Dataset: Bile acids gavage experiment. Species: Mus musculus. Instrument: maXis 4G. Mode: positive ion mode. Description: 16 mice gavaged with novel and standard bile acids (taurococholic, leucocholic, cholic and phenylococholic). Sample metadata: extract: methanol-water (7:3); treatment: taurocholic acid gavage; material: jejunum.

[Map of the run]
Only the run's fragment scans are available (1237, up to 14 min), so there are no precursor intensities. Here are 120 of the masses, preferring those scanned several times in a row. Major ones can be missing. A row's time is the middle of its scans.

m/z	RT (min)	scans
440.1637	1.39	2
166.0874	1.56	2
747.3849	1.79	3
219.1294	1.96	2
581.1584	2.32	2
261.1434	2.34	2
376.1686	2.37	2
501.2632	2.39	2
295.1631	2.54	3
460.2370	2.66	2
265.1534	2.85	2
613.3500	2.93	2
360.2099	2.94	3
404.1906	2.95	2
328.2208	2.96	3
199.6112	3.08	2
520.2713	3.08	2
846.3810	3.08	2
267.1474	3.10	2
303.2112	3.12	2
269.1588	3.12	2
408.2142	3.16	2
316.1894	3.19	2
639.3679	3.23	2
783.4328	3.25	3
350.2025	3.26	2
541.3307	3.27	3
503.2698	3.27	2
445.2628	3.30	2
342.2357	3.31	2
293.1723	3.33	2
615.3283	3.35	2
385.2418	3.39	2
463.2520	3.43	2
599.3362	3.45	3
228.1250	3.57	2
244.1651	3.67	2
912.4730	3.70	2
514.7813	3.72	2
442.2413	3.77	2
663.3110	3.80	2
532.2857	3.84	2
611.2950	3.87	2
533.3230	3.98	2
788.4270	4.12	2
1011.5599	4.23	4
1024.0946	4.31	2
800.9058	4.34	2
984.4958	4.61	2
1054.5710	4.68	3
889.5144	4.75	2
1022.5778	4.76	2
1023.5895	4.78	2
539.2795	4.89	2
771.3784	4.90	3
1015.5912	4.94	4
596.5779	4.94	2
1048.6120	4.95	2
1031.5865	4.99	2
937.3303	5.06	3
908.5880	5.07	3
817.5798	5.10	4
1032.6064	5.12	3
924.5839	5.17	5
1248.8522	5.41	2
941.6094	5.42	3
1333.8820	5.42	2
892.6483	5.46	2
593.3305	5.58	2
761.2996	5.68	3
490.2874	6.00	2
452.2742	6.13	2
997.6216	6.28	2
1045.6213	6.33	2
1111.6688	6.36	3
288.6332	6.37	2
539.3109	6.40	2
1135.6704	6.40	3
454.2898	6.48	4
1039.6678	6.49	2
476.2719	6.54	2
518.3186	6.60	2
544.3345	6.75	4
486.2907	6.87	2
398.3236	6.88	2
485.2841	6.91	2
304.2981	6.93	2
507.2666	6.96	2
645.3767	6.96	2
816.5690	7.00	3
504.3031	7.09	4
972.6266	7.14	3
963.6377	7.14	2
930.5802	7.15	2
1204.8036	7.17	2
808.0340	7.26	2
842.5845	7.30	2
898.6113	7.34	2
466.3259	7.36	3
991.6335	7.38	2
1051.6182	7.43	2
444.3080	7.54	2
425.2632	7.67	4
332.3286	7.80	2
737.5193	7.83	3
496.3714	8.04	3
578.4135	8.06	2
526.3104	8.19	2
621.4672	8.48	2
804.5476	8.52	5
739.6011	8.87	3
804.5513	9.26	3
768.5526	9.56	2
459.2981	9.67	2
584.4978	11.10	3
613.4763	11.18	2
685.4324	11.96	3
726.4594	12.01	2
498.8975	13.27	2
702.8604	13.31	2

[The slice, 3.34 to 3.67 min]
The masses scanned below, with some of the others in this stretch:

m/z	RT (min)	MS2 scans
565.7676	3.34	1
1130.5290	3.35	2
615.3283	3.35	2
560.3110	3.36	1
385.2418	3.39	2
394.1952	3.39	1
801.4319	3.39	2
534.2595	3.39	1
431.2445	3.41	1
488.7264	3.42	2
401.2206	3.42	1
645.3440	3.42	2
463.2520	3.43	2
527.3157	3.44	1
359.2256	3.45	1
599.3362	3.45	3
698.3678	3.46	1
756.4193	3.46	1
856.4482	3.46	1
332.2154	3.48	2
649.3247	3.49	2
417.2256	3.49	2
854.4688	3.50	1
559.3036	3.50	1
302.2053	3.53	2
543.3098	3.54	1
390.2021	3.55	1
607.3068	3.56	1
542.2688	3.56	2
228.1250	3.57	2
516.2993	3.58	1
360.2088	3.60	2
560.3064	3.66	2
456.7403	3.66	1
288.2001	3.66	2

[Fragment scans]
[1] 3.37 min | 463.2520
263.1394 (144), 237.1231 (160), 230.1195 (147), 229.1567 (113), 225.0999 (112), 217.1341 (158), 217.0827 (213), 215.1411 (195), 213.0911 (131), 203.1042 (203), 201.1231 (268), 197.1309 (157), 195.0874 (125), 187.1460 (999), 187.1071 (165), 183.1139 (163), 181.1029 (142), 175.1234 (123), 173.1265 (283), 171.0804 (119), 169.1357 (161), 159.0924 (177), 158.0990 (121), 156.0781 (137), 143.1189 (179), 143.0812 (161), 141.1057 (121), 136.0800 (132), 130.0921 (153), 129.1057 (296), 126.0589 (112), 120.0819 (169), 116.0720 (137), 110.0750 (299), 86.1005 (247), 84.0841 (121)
The ion is C23H35N4O6+. A better scan would help confirm this.

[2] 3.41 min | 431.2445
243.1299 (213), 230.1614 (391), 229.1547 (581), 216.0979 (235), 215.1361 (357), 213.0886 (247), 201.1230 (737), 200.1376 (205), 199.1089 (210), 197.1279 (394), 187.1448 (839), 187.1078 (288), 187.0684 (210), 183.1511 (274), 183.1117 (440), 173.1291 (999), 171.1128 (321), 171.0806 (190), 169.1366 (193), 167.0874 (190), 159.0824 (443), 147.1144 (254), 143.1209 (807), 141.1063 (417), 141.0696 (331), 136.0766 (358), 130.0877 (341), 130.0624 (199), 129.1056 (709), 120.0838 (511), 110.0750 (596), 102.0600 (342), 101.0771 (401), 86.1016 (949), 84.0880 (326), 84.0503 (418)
Small ions: 141.0696 C11H9+, 136.0766 C8H10NO+. Formula: undetermined. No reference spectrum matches.

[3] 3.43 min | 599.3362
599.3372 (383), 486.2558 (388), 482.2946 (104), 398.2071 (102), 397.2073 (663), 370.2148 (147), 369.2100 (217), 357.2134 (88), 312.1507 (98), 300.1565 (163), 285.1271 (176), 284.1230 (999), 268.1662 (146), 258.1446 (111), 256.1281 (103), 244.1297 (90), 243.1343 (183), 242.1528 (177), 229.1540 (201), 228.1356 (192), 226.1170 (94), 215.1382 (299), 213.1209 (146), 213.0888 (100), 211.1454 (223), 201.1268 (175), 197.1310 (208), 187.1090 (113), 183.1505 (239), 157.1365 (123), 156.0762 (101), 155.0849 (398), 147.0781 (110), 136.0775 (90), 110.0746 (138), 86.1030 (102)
Ion C27H47N6O9+, likely [M+H]+ of C27H46N6O9; structure open.
Peak assignments:
- 599.3372 C27H47N6O9+ precursor
- 486.2558 C21H36N5O8+
- 398.2071 C19H30N2O7+•
- 397.2073 C18H29N4O6+
- 370.2148 C23H30O4+•
- 369.2100 C12H29N6O7+
- 300.1565 C13H22N3O5+
- 268.1662 C13H22N3O3+
- 258.1446 C11H20N3O4+
- 244.1297 C10H18N3O4+
- 242.1528 C14H18N4+•
- 229.1540 C11H21N2O3+
- 213.0888 C10H9N6+
- 201.1268 C14H17O+
- 156.0762 C6H10N3O2+
- 155.0849 C12H11+

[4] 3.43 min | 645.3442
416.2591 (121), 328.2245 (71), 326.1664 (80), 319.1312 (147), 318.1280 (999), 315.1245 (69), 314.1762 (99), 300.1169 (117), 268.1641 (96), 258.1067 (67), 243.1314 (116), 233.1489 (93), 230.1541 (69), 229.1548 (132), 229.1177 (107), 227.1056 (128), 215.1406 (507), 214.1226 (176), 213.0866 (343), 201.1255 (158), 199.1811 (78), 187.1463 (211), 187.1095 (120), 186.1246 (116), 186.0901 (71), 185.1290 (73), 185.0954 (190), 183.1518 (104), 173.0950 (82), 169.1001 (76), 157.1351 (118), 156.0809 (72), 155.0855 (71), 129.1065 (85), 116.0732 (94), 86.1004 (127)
Small ions: 156.0809 C11H10N+, 155.0855 C12H11+. Formula: undetermined. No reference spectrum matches.

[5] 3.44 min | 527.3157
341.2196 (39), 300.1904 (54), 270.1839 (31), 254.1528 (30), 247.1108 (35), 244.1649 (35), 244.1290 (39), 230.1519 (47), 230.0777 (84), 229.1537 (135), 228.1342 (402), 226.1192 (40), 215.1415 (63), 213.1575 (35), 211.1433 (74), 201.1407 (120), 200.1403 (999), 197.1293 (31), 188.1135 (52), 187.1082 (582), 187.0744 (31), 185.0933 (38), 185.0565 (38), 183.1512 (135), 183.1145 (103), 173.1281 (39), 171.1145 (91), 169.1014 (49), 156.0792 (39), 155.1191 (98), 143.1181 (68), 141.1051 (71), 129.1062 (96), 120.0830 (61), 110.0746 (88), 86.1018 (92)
Ion formula probably C24H43N6O7+.
Peak assignments:
- 230.0777 C8H12N3O5+
- 228.1342 C10H18N3O3+
- 226.1192 C10H16N3O3+
- 200.1403 C9H18N3O2+
- 187.1082 C8H15N2O3+
- 169.1014 C13H13+
- 143.1181 C7H15N2O+

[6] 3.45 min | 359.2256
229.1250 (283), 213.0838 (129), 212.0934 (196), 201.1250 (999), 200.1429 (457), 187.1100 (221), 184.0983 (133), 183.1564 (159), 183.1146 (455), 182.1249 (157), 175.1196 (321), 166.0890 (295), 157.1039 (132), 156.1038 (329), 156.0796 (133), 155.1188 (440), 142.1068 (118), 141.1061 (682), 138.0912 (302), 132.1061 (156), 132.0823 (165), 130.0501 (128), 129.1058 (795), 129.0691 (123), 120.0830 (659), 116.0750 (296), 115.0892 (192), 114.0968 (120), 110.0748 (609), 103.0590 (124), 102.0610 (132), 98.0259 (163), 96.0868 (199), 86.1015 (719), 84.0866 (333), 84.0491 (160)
Ion formula probably C16H31N4O5+. A better scan would help confirm this. Some main peaks are unassigned, so the spectrum may be mixed.

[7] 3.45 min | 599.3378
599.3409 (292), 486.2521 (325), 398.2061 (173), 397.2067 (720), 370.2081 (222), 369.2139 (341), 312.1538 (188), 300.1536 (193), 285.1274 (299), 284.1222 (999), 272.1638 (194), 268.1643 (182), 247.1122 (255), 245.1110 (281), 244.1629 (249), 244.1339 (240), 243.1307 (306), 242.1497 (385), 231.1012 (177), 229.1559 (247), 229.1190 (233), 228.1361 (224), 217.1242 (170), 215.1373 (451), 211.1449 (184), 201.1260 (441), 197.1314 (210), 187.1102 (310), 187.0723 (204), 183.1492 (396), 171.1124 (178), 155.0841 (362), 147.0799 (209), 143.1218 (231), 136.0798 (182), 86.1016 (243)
Ion formula probably C27H47N6O9+. A better scan would help confirm this.
Peak assignments:
- 599.3409 C27H47N6O9+ precursor
- 398.2061 C19H30N2O7+•
- 272.1638 C17H22NO2+
- 247.1122 C18H15O+
- 245.1110 C8H15N5O4+•
- 244.1339 C15H18NO2+
- 243.1307 C6H19N4O6+
- 242.1497 C11H20N3O3+
- 231.1012 C14H15O3+
- 229.1559 C11H21N2O3+
- 211.1449 C11H19N2O2+
- 201.1260 C12H15N3+•
- 187.1102 C11H13N3+•
- 183.1492 C10H19N2O+
- 171.1124 C8H15N2O2+
- 147.0799 C10H11O+

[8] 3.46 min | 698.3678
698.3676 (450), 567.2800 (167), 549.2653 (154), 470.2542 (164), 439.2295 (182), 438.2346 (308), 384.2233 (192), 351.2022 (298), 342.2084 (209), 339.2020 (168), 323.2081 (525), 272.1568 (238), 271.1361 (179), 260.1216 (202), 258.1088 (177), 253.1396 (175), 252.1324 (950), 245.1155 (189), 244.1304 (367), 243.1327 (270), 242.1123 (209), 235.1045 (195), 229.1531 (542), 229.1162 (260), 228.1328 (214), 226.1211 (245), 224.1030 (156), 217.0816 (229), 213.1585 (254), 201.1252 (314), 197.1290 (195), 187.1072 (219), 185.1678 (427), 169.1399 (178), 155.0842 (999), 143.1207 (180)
Ion formula probably C31H52N7O11+. A better scan would help confirm this.
Peak assignments:
- 698.3676 C31H52N7O11+ precursor
- 549.2653 C25H37N6O8+
- 470.2542 C27H36NO6+
- 342.2084 C10H28N7O6+
- 272.1568 C7H22N5O6+
- 271.1361 C6H19N6O6+
- 260.1216 C5H18N5O7+
- 253.1396 C9H21N2O6+
- 245.1155 C11H13N6O+
- 243.1327 C9H17N5O3+•
- 242.1123 C8H14N6O3+•
- 235.1045 C7H15N4O5+
- 229.1162 C8H15N5O3+•
- 228.1328 C8H16N6O2+•
- 224.1030 C10H14N3O3+
- 217.0816 C8H13N2O5+
- 197.1290 C10H17N2O2+
- 187.1072 C8H15N2O3+

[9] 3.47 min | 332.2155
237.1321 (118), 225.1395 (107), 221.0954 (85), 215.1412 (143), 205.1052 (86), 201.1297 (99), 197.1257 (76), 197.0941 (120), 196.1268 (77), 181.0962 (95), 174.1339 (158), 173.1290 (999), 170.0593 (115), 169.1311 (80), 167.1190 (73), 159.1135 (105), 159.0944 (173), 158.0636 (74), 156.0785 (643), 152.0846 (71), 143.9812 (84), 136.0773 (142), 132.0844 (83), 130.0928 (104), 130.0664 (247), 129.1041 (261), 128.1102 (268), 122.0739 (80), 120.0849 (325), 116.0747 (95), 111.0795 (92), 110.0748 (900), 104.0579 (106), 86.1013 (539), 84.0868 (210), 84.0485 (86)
Ion formula probably C15H30N3O5+. The call may need more than this one scan. Some main peaks are unassigned, so the spectrum may be mixed.

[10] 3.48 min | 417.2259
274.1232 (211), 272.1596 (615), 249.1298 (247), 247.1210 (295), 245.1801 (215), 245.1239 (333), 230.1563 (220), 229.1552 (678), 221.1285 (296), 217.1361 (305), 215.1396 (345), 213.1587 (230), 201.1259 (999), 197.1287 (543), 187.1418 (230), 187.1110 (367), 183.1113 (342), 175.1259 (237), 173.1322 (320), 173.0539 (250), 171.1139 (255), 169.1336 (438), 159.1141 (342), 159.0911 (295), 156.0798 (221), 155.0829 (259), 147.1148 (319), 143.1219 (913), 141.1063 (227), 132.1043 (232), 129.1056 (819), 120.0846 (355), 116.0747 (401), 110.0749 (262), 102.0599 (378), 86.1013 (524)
Small ions: 173.1322 C13H17+, 169.1336 C9H17N2O+, 159.0911 C10H11N2+. Formula: undetermined. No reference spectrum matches.

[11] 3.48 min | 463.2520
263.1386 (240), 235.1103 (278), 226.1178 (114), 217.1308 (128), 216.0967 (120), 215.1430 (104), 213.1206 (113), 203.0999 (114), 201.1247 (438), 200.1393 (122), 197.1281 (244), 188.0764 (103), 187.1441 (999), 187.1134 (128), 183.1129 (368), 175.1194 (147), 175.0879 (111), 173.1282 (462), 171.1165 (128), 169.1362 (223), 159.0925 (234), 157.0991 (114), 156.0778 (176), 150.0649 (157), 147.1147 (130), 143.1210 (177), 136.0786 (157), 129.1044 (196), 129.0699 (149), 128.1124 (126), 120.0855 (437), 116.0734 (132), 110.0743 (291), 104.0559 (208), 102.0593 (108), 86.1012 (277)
Ion C23H35N4O6+, likely [M+H]+ of C23H34N4O6; structure open. Class: Polypeptides. A better scan would help confirm this.
Peak assignments:
- 263.1386 C14H19N2O3+
- 235.1103 C15H13N3+•
- 226.1178 C10H16N3O3+
- 215.1430 C15H19O+
- 200.1393 C9H18N3O2+
- 197.1281 C10H17N2O2+
- 187.1441 C9H19N2O2+
- 183.1129 C9H15N2O2+
- 175.1194 C6H15N4O2+
- 173.1282 C8H17N2O2+
- 171.1165 C13H15+
- 159.0925 C10H11N2+
- 156.0778 C6H10N3O2+
- 129.0699 C10H9+
Chance of each structure for C23H34N4O6 [M+H]+:
- CC(C)CC(N)C(=O)N1CCCC1C(=O)NC(Cc1ccccc1)C(=O)NC(CO)C(=O)O (in silico): 10%
- CCC(C)C(N)C(=O)N1CCCC1C(=O)NC(Cc1ccccc1)C(=O)NC(CO)C(=O)O (in silico): 6%
- CCC(C)C(NC(=O)C1CCCN1C(=O)C(N)Cc1ccccc1)C(=O)NC(CO)C(=O)O: 3%
- not listed: 81%

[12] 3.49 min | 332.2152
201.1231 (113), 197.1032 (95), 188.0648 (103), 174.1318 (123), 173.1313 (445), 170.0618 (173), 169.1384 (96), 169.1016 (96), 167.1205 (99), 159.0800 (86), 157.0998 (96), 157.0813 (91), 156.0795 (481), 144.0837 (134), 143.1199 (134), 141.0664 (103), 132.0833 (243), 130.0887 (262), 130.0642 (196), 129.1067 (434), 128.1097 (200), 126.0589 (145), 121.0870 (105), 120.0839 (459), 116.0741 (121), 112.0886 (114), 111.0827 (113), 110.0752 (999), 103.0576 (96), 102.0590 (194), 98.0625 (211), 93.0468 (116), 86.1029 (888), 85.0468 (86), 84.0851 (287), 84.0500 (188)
Ion formula probably C15H30N3O5+. The call may need more than this one scan. Some main peaks are unassigned, so the spectrum may be mixed.

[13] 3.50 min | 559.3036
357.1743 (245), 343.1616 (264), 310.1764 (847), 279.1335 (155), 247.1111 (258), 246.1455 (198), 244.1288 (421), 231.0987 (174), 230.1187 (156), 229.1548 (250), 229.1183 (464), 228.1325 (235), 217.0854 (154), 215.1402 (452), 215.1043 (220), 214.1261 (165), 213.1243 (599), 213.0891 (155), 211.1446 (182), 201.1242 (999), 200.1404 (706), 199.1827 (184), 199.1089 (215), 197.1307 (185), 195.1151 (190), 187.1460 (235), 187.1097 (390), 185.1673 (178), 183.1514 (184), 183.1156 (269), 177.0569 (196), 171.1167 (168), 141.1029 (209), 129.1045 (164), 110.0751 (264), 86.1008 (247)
Ion formula probably C24H43N6O9+. A better scan would help confirm this.
Peak assignments:
- 343.1616 C14H23N4O6+
- 310.1764 C15H24N3O4+
- 279.1335 C14H19N2O4+
- 247.1111 C18H15O+
- 246.1455 C10H20N3O4+
- 244.1288 C10H18N3O4+
- 229.1548 C11H21N2O3+
- 229.1183 C10H17N2O4+
- 228.1325 C8H16N6O2+•
- 217.0854 C13H13O3+
- 215.1402 C10H19N2O3+
- 215.1043 C10H11N6+
- 213.1243 C10H17N2O3+
- 213.0891 C10H9N6+
- 211.1446 C11H19N2O2+
- 201.1242 C9H17N2O3+
- 200.1404 C9H18N3O2+
- 187.1097 C11H13N3+•
- 177.0569 C13H7N+•
- 171.1167 C13H15+
- 141.1029 C7H13N2O+

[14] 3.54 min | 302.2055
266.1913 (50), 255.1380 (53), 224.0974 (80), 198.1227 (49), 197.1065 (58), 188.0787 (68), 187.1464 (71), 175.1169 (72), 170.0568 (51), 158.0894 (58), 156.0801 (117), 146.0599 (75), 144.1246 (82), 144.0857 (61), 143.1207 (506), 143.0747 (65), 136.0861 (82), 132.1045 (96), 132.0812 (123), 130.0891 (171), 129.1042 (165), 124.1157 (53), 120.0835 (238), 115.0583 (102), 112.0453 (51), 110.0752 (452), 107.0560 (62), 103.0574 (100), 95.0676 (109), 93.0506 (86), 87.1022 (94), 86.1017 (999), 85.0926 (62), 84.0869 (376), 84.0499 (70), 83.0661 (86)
Ion formula probably C14H28N3O4+. The call may need more than this one scan. Some main peaks are unassigned, so the spectrum may be mixed.

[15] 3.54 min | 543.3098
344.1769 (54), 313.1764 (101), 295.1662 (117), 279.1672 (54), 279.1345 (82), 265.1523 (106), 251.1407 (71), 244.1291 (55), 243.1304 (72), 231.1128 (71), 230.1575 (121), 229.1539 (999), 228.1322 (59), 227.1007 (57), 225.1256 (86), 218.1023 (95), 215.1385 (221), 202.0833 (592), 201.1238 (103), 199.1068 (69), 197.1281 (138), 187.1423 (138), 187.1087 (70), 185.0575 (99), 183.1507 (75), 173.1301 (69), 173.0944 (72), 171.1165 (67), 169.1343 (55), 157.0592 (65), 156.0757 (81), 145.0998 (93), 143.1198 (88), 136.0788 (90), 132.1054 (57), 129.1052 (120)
Ion formula probably C24H43N6O8+. The call may need more than this one scan.
Peak assignments:
- 344.1769 C10H26N5O8+
- 313.1764 C15H25N2O5+
- 279.1672 C10H23N4O5+
- 244.1291 C10H18N3O4+
- 243.1304 C6H19N4O6+
- 231.1128 C13H15N2O2+
- 229.1539 C11H21N2O3+
- 218.1023 C9H16NO5+
- 215.1385 C10H19N2O3+
- 201.1238 C9H17N2O3+
- 197.1281 C10H17N2O2+
- 187.1087 C8H15N2O3+
- 185.0575 C8H5N6+
- 171.1165 C13H15+
- 169.1343 C9H17N2O+

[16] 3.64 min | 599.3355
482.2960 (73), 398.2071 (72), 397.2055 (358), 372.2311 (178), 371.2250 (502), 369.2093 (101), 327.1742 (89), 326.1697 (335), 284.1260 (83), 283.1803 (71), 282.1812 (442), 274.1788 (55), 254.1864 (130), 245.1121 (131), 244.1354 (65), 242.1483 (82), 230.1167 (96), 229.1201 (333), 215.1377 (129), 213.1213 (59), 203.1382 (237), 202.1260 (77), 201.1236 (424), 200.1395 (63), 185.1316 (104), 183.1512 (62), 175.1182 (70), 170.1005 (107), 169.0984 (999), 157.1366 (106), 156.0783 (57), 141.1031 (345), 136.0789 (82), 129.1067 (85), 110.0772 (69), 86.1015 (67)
Ion C27H47N6O9+, likely [M+H]+ of C27H46N6O9; structure open. Class: Polypeptides.
Peak assignments:
- 482.2960 C23H40N5O6+
- 397.2055 C13H29N6O8+
- 371.2250 C12H31N6O7+
- 369.2093 C12H29N6O7+
- 283.1803 C18H23N2O+
- 282.1812 C14H24N3O3+
- 254.1864 C13H24N3O2+
- 245.1121 C8H15N5O4+•
- 229.1201 C11H13N6+
- 201.1236 C9H17N2O3+
- 200.1395 C9H18N3O2+
- 175.1182 C6H15N4O2+
- 141.1031 C7H13N2O+

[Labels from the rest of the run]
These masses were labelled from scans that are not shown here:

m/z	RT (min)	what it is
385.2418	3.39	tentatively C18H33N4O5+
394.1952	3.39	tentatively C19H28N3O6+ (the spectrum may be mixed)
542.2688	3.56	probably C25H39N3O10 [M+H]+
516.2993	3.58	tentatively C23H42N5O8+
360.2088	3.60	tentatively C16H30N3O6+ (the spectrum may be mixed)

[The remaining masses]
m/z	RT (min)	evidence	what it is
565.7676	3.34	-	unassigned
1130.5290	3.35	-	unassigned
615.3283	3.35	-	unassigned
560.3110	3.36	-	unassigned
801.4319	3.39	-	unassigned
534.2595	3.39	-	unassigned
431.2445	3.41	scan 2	unassigned
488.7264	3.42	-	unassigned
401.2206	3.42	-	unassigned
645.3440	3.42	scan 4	unassigned
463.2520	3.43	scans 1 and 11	probably C23H34N4O6 [M+H]+
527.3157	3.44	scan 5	tentatively C24H43N6O7+
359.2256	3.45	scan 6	tentatively C16H31N4O5+ (the spectrum may be mixed)
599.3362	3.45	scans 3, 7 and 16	probably C27H46N6O9 [M+H]+
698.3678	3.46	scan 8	tentatively C31H52N7O11+
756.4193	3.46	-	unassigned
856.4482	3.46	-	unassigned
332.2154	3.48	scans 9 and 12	tentatively C15H30N3O5+ (the spectrum may be mixed)
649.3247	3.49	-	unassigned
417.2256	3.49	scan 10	unassigned
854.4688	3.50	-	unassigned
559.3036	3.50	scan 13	tentatively C24H43N6O9+
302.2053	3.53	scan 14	tentatively C14H28N3O4+ (the spectrum may be mixed)
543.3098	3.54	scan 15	tentatively C24H43N6O8+
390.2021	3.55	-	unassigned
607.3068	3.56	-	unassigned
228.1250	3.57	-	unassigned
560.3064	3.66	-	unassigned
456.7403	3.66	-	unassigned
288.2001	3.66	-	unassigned